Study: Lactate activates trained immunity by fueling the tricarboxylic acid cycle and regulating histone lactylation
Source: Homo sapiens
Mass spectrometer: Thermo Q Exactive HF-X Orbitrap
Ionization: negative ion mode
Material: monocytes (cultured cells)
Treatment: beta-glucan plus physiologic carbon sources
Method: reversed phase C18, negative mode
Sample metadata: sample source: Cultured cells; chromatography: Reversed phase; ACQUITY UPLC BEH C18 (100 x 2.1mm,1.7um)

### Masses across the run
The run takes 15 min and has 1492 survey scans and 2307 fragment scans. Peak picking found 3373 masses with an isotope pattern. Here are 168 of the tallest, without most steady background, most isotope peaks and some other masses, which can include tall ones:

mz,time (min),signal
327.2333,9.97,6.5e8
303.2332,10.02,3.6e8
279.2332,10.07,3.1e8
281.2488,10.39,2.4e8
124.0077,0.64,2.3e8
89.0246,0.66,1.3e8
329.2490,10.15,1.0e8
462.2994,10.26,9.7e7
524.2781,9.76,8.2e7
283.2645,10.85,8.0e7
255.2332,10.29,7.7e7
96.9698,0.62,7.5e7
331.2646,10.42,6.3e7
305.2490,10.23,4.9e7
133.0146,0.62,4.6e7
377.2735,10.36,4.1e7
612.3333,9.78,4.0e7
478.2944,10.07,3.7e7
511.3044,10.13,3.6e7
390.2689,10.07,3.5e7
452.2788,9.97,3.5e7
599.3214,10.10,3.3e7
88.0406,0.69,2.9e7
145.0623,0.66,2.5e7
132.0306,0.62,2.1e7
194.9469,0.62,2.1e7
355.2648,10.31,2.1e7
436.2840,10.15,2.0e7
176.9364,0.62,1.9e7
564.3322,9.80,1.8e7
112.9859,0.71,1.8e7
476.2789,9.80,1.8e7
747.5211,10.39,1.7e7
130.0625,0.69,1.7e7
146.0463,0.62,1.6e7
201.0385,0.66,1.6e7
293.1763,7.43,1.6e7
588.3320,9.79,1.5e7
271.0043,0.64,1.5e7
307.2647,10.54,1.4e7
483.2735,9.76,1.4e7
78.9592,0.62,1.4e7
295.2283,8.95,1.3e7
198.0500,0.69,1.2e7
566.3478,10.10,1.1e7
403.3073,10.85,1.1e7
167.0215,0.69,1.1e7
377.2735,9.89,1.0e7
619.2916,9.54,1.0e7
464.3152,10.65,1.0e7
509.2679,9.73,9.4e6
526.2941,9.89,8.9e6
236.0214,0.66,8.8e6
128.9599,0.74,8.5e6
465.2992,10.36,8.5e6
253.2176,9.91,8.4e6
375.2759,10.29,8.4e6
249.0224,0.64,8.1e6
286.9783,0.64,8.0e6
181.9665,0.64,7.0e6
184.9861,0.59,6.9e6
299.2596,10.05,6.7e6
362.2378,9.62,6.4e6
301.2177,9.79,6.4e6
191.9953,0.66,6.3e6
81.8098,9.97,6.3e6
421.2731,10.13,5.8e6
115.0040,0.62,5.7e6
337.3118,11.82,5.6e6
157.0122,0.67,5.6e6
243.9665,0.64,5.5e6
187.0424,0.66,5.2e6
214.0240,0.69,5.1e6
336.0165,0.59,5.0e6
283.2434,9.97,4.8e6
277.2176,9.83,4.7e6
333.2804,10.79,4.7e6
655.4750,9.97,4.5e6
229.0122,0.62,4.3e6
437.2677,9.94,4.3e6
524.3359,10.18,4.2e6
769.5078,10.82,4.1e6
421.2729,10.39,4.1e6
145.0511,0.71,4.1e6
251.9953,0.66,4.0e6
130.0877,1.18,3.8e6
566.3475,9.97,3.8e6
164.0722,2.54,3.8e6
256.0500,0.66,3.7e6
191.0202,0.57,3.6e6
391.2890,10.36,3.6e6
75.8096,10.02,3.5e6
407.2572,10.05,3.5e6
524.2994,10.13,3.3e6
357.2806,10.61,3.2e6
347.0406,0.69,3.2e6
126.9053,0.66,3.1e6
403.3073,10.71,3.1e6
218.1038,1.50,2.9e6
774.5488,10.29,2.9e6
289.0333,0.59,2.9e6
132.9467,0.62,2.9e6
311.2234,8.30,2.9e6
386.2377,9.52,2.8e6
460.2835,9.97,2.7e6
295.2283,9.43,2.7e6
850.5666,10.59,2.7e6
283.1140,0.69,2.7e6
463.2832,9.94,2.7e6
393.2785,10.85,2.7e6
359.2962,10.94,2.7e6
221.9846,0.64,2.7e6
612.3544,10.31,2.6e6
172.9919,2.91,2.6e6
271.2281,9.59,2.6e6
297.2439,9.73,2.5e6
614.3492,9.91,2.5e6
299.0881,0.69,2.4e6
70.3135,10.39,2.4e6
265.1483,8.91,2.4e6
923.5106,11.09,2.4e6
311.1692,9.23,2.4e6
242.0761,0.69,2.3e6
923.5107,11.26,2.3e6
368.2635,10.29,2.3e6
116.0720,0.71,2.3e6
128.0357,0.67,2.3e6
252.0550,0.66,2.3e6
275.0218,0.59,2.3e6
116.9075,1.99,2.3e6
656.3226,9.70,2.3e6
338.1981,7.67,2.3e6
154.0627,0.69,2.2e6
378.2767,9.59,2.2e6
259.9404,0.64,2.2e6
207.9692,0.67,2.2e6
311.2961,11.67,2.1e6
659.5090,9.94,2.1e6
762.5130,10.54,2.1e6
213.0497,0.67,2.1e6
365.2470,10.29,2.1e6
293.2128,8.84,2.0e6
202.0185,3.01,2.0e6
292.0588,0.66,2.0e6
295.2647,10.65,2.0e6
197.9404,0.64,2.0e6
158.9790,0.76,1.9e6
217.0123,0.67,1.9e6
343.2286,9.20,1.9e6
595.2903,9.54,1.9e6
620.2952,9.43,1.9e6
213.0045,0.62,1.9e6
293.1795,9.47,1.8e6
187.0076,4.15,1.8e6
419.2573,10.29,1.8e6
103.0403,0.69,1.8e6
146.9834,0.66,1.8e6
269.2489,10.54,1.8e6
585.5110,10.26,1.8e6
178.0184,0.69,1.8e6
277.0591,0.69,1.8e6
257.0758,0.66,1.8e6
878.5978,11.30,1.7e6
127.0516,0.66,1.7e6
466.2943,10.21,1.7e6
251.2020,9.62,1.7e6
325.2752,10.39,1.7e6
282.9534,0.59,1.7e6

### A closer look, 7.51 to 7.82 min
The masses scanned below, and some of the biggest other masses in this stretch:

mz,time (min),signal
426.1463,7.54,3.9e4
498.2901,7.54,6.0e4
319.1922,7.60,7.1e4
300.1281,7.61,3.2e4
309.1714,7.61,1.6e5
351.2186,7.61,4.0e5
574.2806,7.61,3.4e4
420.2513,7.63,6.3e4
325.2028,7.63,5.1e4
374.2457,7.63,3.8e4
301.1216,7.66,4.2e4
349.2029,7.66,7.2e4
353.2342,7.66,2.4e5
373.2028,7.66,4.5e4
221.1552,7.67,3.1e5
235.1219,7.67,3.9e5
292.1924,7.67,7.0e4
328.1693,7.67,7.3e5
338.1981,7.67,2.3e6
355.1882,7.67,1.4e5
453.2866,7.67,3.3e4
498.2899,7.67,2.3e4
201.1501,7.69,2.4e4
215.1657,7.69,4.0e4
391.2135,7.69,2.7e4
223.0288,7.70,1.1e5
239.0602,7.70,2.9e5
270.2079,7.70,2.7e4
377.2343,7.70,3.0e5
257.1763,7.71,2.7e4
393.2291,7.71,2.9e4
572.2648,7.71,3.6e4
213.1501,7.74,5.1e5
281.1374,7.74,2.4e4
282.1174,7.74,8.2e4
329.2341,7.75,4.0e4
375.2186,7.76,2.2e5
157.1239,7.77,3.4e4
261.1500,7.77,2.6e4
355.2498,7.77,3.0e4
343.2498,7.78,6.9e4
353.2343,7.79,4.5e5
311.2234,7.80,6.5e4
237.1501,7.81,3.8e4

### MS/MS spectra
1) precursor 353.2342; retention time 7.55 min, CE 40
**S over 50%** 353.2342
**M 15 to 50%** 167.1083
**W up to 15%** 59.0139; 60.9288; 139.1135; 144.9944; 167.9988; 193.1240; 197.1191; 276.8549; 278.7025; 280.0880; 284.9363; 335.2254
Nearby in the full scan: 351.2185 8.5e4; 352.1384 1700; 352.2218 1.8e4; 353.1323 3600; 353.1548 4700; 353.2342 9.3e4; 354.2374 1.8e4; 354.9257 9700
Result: Ion C20H33O5-, likely [M-H]- of C20H34O5; structure open. Class: Fatty Acyls.
Peaks:
- m/z 59.0139 C2H3O2-
- m/z 139.1135 C9H15O-
- m/z 167.1083 C10H15O2-
- m/z 193.1240 C12H17O2-
- m/z 197.1191 C11H17O3-
- m/z 335.2254 C20H31O4- (H2O lost)
- m/z 353.2342 precursor

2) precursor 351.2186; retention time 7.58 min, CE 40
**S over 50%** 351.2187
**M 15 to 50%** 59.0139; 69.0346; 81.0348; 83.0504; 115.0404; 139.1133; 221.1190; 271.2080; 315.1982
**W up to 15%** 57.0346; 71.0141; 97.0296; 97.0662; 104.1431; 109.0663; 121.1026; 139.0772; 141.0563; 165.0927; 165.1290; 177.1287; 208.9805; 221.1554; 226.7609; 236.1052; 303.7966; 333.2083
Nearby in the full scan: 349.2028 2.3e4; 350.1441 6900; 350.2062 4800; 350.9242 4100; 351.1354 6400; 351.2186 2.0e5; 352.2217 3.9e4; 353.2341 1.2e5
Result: Ion C20H31O5-, likely [M-H]- of C20H32O5; structure open. Class: Fatty Acyls.
Peaks:
- m/z 57.0346 C3H5O-
- m/z 59.0139 C2H3O2-
- m/z 69.0346 C4H5O-
- m/z 71.0141 C3H3O2-
- m/z 81.0348 C5H5O-
- m/z 83.0504 C5H7O-
- m/z 97.0296 C5H5O2-
- m/z 97.0662 C6H9O-
- m/z 109.0663 C7H9O-
- m/z 115.0404 C5H7O3-
- m/z 121.1026 C9H13-
- m/z 139.0772 C8H11O2-
- m/z 139.1133 C9H15O-
- m/z 141.0563 C7H9O3-
- m/z 165.0927 C10H13O2-
- m/z 165.1290 C11H17O-
- m/z 177.1287 C12H17O-
- m/z 221.1190 C13H17O3-
- m/z 221.1554 C14H21O2-
- m/z 271.2080 C19H27O- (CH4O4 lost)
- m/z 315.1982 C20H27O3- (2 H2O lost)
- m/z 333.2083 C20H29O4- (H2O lost)
- m/z 351.2187 precursor

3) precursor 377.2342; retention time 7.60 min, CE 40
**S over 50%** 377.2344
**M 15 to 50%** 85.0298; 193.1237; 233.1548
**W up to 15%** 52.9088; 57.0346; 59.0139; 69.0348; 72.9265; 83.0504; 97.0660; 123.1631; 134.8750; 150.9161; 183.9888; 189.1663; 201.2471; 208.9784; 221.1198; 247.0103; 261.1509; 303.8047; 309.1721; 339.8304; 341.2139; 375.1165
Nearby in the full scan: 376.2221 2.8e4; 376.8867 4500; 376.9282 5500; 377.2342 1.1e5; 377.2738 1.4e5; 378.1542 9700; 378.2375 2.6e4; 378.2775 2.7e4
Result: Ion C22H33O5-, likely [M-H]- of C22H34O5; structure open. The spectrum may be mixed.
Peaks:
- m/z 57.0346 C3H5O-
- m/z 59.0139 C2H3O2-
- m/z 69.0348 C4H5O-
- m/z 83.0504 C5H7O-
- m/z 85.0298 C4H5O2-
- m/z 97.0660 C6H9O-
- m/z 189.1663 C14H21-
- m/z 193.1237 C12H17O2-
- m/z 221.1198 C13H17O3-
- m/z 233.1548 C15H21O2-
- m/z 261.1509 C16H21O3-
- m/z 309.1721 C17H25O5- (C5H8 lost)
- m/z 341.2139 C22H29O3- (2 H2O lost)
- m/z 377.2344 precursor
Structure candidates for C22H34O5 [M-H]-, most likely first:
- CCC(O)C1CC(O)C(CC=CCC=CCC=CCC=CCCC(=O)O)O1 7%
- other 93%

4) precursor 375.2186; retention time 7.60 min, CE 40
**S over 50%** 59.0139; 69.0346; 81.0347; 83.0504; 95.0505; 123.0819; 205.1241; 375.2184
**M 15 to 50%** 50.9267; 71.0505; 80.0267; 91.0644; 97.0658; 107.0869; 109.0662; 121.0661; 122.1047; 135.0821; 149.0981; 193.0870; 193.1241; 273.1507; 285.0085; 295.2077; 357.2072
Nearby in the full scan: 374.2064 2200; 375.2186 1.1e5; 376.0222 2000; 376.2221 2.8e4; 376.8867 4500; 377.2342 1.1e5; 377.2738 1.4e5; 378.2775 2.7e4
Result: Ion C20H32NaO5-, likely [M+Na-2H]- of C20H34O5; structure open. Another ion of the same compound would help confirm this.
Peaks:
- m/z 59.0139 C2H3O2-
- m/z 69.0346 C4H5O-
- m/z 71.0505 C4H7O-
- m/z 81.0347 C5H5O-
- m/z 83.0504 C5H7O-
- m/z 95.0505 C6H7O-
- m/z 97.0658 C6H9O-
- m/z 107.0869 C8H11-
- m/z 109.0662 C7H9O-
- m/z 121.0661 C8H9O-
- m/z 123.0819 C8H11O-
- m/z 135.0821 C9H11O-
- m/z 149.0981 C10H13O-
- m/z 193.0870 C11H13O3-
- m/z 193.1241 C12H17O2-
- m/z 205.1241 C13H17O2-
- m/z 273.1507 C17H21O3-
- m/z 357.2072 C20H30NaO4- (H2O lost)
- m/z 375.2184 precursor

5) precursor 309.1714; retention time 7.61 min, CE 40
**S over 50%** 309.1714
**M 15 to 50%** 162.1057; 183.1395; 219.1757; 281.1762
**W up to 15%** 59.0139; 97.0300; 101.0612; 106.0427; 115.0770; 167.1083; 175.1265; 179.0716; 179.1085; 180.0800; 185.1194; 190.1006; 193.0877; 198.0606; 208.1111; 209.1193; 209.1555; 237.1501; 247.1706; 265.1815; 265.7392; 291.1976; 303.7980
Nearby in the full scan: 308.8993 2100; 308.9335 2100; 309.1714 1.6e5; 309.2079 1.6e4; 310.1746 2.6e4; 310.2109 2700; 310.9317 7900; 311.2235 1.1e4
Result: Ion C17H25O5-, likely [M-H]- of C17H26O5; structure open.
Peaks:
- m/z 59.0139 C2H3O2-
- m/z 97.0300 C5H5O2-
- m/z 101.0612 C5H9O2-
- m/z 115.0770 C6H11O2-
- m/z 167.1083 C10H15O2-
- m/z 179.0716 C10H11O3-
- m/z 179.1085 C11H15O2-
- m/z 183.1395 C11H19O2-
- m/z 185.1194 C10H17O3-
- m/z 193.0877 C11H13O3-
- m/z 209.1193 C12H17O3-
- m/z 209.1555 C13H21O2-
- m/z 219.1757 C15H23O- (C2H2O4 lost)
- m/z 237.1501 C14H21O3- (C3H4O2 lost)
- m/z 247.1706 C16H23O2- (CH2O3 lost)
- m/z 265.1815 C16H25O3- (CO2 lost)
- m/z 281.1762 C16H25O4- (CO lost)
- m/z 309.1714 precursor

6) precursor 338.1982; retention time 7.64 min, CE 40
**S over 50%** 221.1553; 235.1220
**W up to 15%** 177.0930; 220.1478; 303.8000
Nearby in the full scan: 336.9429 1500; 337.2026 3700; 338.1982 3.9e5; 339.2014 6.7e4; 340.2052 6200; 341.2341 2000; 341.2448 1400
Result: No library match. Candidate ion formulas, none certain: C18H28NO5- 0.82. The first would be C18H29NO5 as [M-H]-. Under C18H28NO5-: fragments: 221.1553 C14H21O2-, 177.0930 C11H13O2-.

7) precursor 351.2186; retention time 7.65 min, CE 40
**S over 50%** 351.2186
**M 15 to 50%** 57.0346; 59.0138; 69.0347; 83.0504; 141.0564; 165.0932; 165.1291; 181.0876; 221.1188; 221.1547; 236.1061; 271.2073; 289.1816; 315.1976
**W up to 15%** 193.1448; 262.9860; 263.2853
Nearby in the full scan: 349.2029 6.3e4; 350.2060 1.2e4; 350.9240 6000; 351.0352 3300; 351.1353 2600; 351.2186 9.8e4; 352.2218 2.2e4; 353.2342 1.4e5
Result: [M-H]- of C20H32O5, probably PGI2, CCCCCC(O)C=CC1C(O)CC2OC(=CCCCC(=O)O)CC21. Class: Fatty Acyls.
Peaks:
- m/z 57.0346 C3H5O-
- m/z 59.0138 C2H3O2- acetate or sugar cross-ring ion
- m/z 69.0347 C4H5O-
- m/z 83.0504 C5H7O-
- m/z 141.0564 C7H9O3-
- m/z 165.0932 C10H13O2-
- m/z 165.1291 C11H17O-
- m/z 181.0876 C10H13O3-
- m/z 193.1448 C9H21O4-
- m/z 221.1188 C13H17O3-
- m/z 221.1547 C14H21O2-
- m/z 271.2073 C19H27O- (CH4O4 lost)
- m/z 289.1816 C18H25O3- (C2H6O2 lost)
- m/z 315.1976 C20H27O3- (2 H2O lost)
- m/z 351.2186 precursor
Structure candidates for C20H32O5 [M-H]-, most likely first:
- PGI2, CCCCCC(O)C=CC1C(O)CC2OC(=CCCCC(=O)O)CC21 82%
- Thromboxane A2, CCCCCC(O)C=CC1OC2CC(O2)C1CC=CCCCC(=O)O 3%
- other 15%

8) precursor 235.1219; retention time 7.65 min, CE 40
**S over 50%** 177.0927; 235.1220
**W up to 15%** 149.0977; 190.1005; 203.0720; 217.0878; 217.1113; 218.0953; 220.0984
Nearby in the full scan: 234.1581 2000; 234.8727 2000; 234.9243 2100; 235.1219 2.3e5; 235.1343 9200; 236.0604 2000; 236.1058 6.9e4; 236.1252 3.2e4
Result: Formula only (level 4): ion C11H15N4O2-; adduct uncertain.
Peaks:
- m/z 190.1005 C10H12N3O- (CH3NO lost)
- m/z 217.1113 C11H13N4O- (H2O lost)
- m/z 218.0953 C11H12N3O2- (NH3 lost)
- m/z 235.1220 precursor

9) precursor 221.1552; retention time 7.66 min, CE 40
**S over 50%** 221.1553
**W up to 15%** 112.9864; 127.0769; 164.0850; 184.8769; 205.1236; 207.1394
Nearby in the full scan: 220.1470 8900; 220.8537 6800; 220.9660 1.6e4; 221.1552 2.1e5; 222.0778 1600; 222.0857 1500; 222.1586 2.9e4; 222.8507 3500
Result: Ion C14H21O2-, likely [M-H]- of C14H22O2; structure open. Class: Benzene and substituted derivatives.
Peaks:
- m/z 127.0769 C7H11O2- (C7H10 lost)
- m/z 205.1236 C13H17O2- (CH4 lost)
- m/z 207.1394 C13H19O2- (CH2 lost)
- m/z 221.1553 precursor
Structure candidates for C14H22O2 [M-H]-, most likely first:
- 2,5-Di-tert-butylhydroquinone, CC(C)(C)c1cc(O)c(C(C)(C)C)cc1O 26%
- 2,6-Di-tert-butylhydroquinone, CC(C)(C)c1cc(O)cc(C(C)(C)C)c1O 20%
- 3,5-ditert-butylbenzene-1,2-diol, CC(C)(C)c1cc(O)c(O)c(C(C)(C)C)c1 4%
- other 50%

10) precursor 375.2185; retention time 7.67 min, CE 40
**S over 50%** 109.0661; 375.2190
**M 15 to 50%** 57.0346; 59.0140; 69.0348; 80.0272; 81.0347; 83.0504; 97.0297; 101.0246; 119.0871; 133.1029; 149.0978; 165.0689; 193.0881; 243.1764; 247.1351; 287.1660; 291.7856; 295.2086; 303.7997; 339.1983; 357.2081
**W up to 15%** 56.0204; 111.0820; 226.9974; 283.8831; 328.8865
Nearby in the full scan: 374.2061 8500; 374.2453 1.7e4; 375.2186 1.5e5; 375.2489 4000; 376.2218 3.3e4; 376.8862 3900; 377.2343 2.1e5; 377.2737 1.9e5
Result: Ion C22H31O5-, likely [M-H]- of C22H32O5; structure open.
Peaks:
- m/z 57.0346 C3H5O-
- m/z 59.0140 C2H3O2-
- m/z 69.0348 C4H5O-
- m/z 81.0347 C5H5O-
- m/z 83.0504 C5H7O-
- m/z 97.0297 C5H5O2-
- m/z 101.0246 C4H5O3-
- m/z 109.0661 C7H9O-
- m/z 111.0820 C7H11O-
- m/z 119.0871 C9H11-
- m/z 133.1029 C10H13-
- m/z 149.0978 C10H13O-
- m/z 193.0881 C11H13O3-
- m/z 243.1764 C17H23O-
- m/z 247.1351 C15H19O3-
- m/z 287.1660 C18H23O3- (C4H8O2 lost)
- m/z 295.2086 C21H27O- (CH4O4 lost)
- m/z 339.1983 C22H27O3- (2 H2O lost)
- m/z 357.2081 C22H29O4- (H2O lost)
- m/z 375.2190 precursor

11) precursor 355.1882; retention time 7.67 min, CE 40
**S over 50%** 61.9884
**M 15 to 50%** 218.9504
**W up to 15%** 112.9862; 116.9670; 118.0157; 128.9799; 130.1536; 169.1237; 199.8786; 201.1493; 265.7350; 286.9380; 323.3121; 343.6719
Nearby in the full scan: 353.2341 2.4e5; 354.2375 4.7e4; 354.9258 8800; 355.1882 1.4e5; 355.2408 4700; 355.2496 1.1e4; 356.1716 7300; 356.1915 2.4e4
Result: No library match. Candidate ion formulas, none certain: C17H27N2O6- 0.21.

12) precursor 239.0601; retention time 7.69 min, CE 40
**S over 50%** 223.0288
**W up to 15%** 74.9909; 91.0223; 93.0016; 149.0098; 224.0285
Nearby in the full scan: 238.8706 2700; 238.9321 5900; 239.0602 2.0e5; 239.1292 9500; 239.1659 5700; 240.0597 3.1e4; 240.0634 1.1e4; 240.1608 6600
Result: Formula C8H16O6S ([M-H]-), rings plus double bonds: 1. No structure assigned.
Peaks:
- m/z 74.9909 C2H3OS-
- m/z 91.0223 C3H7OS-
- m/z 93.0016 C2H5O2S-
- m/z 149.0098 C4H5O6- (C4H10S lost)
- m/z 223.0288 C7H11O6S- (CH4 lost)

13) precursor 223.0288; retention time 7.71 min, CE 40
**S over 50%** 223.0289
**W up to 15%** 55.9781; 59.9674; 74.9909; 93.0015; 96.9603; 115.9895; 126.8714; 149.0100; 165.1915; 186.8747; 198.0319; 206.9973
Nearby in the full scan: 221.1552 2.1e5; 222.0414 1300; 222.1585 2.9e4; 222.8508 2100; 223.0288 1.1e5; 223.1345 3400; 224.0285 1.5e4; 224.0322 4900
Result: Appears at about the same time as scan 12, which has this ion among its fragments, so it may be a piece broken off in the ion source. Without that clue: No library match. Candidate ion formulas, none certain: C7H11O6S- 0.89; C8H7N4O2S- 0.11. The first would be C7H12O6S as [M-H]-. Under C7H11O6S-: peaks explained: 206.9973 C6H7O6S-, 149.0100 C4H5O6-, 96.9603 HO4S-, 93.0015 C2H5O2S-, 74.9909 C2H3OS-.

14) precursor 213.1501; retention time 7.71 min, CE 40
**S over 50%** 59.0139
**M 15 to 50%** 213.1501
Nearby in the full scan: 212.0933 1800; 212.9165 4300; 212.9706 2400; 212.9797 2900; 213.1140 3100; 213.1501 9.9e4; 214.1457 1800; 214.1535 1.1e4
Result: The ion is C12H21O3-.
Peaks:
- m/z 59.0139 C2H3O2-
- m/z 213.1501 precursor

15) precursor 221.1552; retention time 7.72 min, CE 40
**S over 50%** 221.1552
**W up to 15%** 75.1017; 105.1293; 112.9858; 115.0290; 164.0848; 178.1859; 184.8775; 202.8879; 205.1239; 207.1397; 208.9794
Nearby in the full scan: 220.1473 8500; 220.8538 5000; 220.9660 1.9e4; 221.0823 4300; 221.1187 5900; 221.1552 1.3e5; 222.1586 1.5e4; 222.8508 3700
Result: Ion C14H21O2-, likely [M-H]- of C14H22O2; structure open.

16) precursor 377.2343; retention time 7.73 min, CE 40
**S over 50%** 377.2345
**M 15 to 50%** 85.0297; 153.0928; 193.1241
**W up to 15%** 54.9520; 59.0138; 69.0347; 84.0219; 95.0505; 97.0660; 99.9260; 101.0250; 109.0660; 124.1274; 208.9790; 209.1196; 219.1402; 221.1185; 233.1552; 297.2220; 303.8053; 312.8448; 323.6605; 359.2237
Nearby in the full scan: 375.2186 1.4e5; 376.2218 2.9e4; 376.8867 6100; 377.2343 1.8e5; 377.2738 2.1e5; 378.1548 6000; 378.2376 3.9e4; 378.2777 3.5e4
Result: Ion C22H33O5-, likely [M-H]- of C22H34O5; structure open. Class: Fatty Acyls. The spectrum may be mixed.
Peaks:
- m/z 59.0138 C2H3O2-
- m/z 69.0347 C4H5O-
- m/z 85.0297 C4H5O2-
- m/z 95.0505 C6H7O-
- m/z 97.0660 C6H9O-
- m/z 101.0250 C4H5O3-
- m/z 109.0660 C7H9O-
- m/z 153.0928 C9H13O2-
- m/z 193.1241 C12H17O2-
- m/z 209.1196 C12H17O3-
- m/z 219.1402 C14H19O2-
- m/z 221.1185 C13H17O3-
- m/z 233.1552 C15H21O2-
- m/z 297.2220 C21H29O- (CH4O4 lost)
- m/z 359.2237 C22H31O4- (H2O lost)
- m/z 377.2345 precursor

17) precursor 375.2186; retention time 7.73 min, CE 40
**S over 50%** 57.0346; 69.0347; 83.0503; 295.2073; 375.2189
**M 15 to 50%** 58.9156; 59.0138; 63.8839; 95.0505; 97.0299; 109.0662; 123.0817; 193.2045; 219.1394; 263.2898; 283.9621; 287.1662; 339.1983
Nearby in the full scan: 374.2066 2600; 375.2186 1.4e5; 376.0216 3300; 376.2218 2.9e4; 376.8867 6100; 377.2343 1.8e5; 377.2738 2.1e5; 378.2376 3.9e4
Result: Probably FA 20:3;O3, C20H34O5, as [M+Na-2H]-. Another ion of the same compound would help confirm this.
Peaks:
- m/z 57.0346 C3H5O-
- m/z 59.0138 C2H3O2-
- m/z 69.0347 C4H5O-
- m/z 83.0503 C5H7O-
- m/z 95.0505 C6H7O-
- m/z 97.0299 C5H5O2-
- m/z 109.0662 C7H9O-
- m/z 123.0817 C8H11O-
- m/z 219.1394 C14H19O2-
- m/z 287.1662 C18H23O3-
- m/z 295.2073 C19H28NaO- (CH4O4 lost)
- m/z 375.2189 precursor

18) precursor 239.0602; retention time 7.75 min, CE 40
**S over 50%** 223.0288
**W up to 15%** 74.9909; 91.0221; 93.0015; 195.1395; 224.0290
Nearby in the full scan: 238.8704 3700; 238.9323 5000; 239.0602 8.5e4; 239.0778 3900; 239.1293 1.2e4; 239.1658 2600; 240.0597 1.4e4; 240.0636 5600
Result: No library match. Candidate ion formulas, none certain: C8H15O6S- 0.88; C9H11N4O2S- 0.09. The first would be C8H16O6S as [M-H]-. Under C8H15O6S-: fragments: 223.0288 C7H11O6S-, 93.0015 C2H5O2S-, 91.0221 C3H7OS-, 74.9909 C2H3OS-.

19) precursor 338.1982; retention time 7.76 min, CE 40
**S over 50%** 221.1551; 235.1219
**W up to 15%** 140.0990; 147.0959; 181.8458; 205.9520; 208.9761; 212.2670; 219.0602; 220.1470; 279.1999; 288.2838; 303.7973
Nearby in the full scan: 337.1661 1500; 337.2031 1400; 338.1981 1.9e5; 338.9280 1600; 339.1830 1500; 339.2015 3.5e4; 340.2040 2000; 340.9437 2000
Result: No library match. Candidate ion formulas, none certain: C18H28NO5- 0.53. The first would be C18H29NO5 as [M-H]-.

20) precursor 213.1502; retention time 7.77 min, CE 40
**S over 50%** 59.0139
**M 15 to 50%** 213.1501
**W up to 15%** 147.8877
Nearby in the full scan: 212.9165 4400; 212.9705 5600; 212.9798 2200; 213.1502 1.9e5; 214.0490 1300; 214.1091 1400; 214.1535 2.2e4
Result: Ion formula probably C12H21O3-.
Peaks:
- m/z 59.0139 C2H3O2-
- m/z 213.1501 precursor

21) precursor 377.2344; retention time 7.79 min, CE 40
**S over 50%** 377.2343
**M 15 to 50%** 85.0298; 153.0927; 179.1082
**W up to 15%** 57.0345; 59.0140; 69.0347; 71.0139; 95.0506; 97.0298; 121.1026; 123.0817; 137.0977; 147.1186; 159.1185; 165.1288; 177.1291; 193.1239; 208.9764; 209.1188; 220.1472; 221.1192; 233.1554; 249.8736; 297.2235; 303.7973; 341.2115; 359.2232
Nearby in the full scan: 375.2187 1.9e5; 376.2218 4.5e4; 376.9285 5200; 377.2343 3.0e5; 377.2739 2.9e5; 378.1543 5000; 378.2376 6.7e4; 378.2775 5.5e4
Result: Ion C22H33O5-, likely [M-H]- of C22H34O5; structure open. The spectrum may be mixed.
Peaks:
- m/z 57.0345 C3H5O-
- m/z 59.0140 C2H3O2-
- m/z 69.0347 C4H5O-
- m/z 71.0139 C3H3O2-
- m/z 85.0298 C4H5O2-
- m/z 95.0506 C6H7O-
- m/z 97.0298 C5H5O2-
- m/z 121.1026 C9H13-
- m/z 123.0817 C8H11O-
- m/z 137.0977 C9H13O-
- m/z 147.1186 C11H15-
- m/z 153.0927 C9H13O2-
- m/z 159.1185 C12H15-
- m/z 165.1288 C11H17O-
- m/z 177.1291 C12H17O-
- m/z 179.1082 C11H15O2-
- m/z 193.1239 C12H17O2-
- m/z 209.1188 C12H17O3-
- m/z 221.1192 C13H17O3-
- m/z 233.1554 C15H21O2-
- m/z 297.2235 C21H29O- (CH4O4 lost)
- m/z 341.2115 C22H29O3- (2 H2O lost)
- m/z 359.2232 C22H31O4- (H2O lost)
- m/z 377.2343 precursor

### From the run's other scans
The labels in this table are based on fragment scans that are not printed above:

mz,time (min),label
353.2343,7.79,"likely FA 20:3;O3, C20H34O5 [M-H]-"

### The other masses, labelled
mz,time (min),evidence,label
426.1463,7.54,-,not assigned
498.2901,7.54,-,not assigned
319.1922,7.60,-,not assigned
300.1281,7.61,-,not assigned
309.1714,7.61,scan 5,probably C17H26O5 [M-H]-
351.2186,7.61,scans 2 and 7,"likely PGI2, C20H32O5 [M-H]-"
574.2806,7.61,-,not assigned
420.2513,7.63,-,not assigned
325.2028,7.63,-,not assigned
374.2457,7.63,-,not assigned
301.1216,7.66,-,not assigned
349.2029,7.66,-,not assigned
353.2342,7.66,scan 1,probably C20H34O5 [M-H]-
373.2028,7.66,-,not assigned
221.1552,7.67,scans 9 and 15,probably C14H22O2 [M-H]-
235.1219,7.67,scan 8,C11H15N4O2-
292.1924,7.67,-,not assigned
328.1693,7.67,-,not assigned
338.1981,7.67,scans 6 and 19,not assigned
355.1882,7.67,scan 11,not assigned
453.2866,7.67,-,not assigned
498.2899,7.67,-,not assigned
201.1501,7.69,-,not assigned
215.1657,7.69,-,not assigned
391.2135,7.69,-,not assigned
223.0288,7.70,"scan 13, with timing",probably an in-source fragment of the molecule that gives 239.0602 (C8H16O6S)
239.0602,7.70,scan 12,probably C8H16O6S [M-H]-
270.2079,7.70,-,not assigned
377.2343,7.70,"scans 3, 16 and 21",probably C22H34O5 [M-H]- (the spectrum may be mixed)
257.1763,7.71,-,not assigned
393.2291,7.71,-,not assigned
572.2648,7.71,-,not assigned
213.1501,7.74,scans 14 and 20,C12H21O3-
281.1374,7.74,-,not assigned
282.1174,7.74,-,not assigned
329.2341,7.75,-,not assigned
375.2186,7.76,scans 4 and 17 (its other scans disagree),"likely FA 20:3;O3, C20H34O5 [M+Na-2H]-"
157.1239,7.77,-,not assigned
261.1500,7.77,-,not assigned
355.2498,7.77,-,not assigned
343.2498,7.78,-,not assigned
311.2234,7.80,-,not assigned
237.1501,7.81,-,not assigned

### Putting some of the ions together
- At 7.70 min, 2 masses probably come from one molecule, C8H16O6S: 239.0602 [M-H]- and 223.0288 fragment.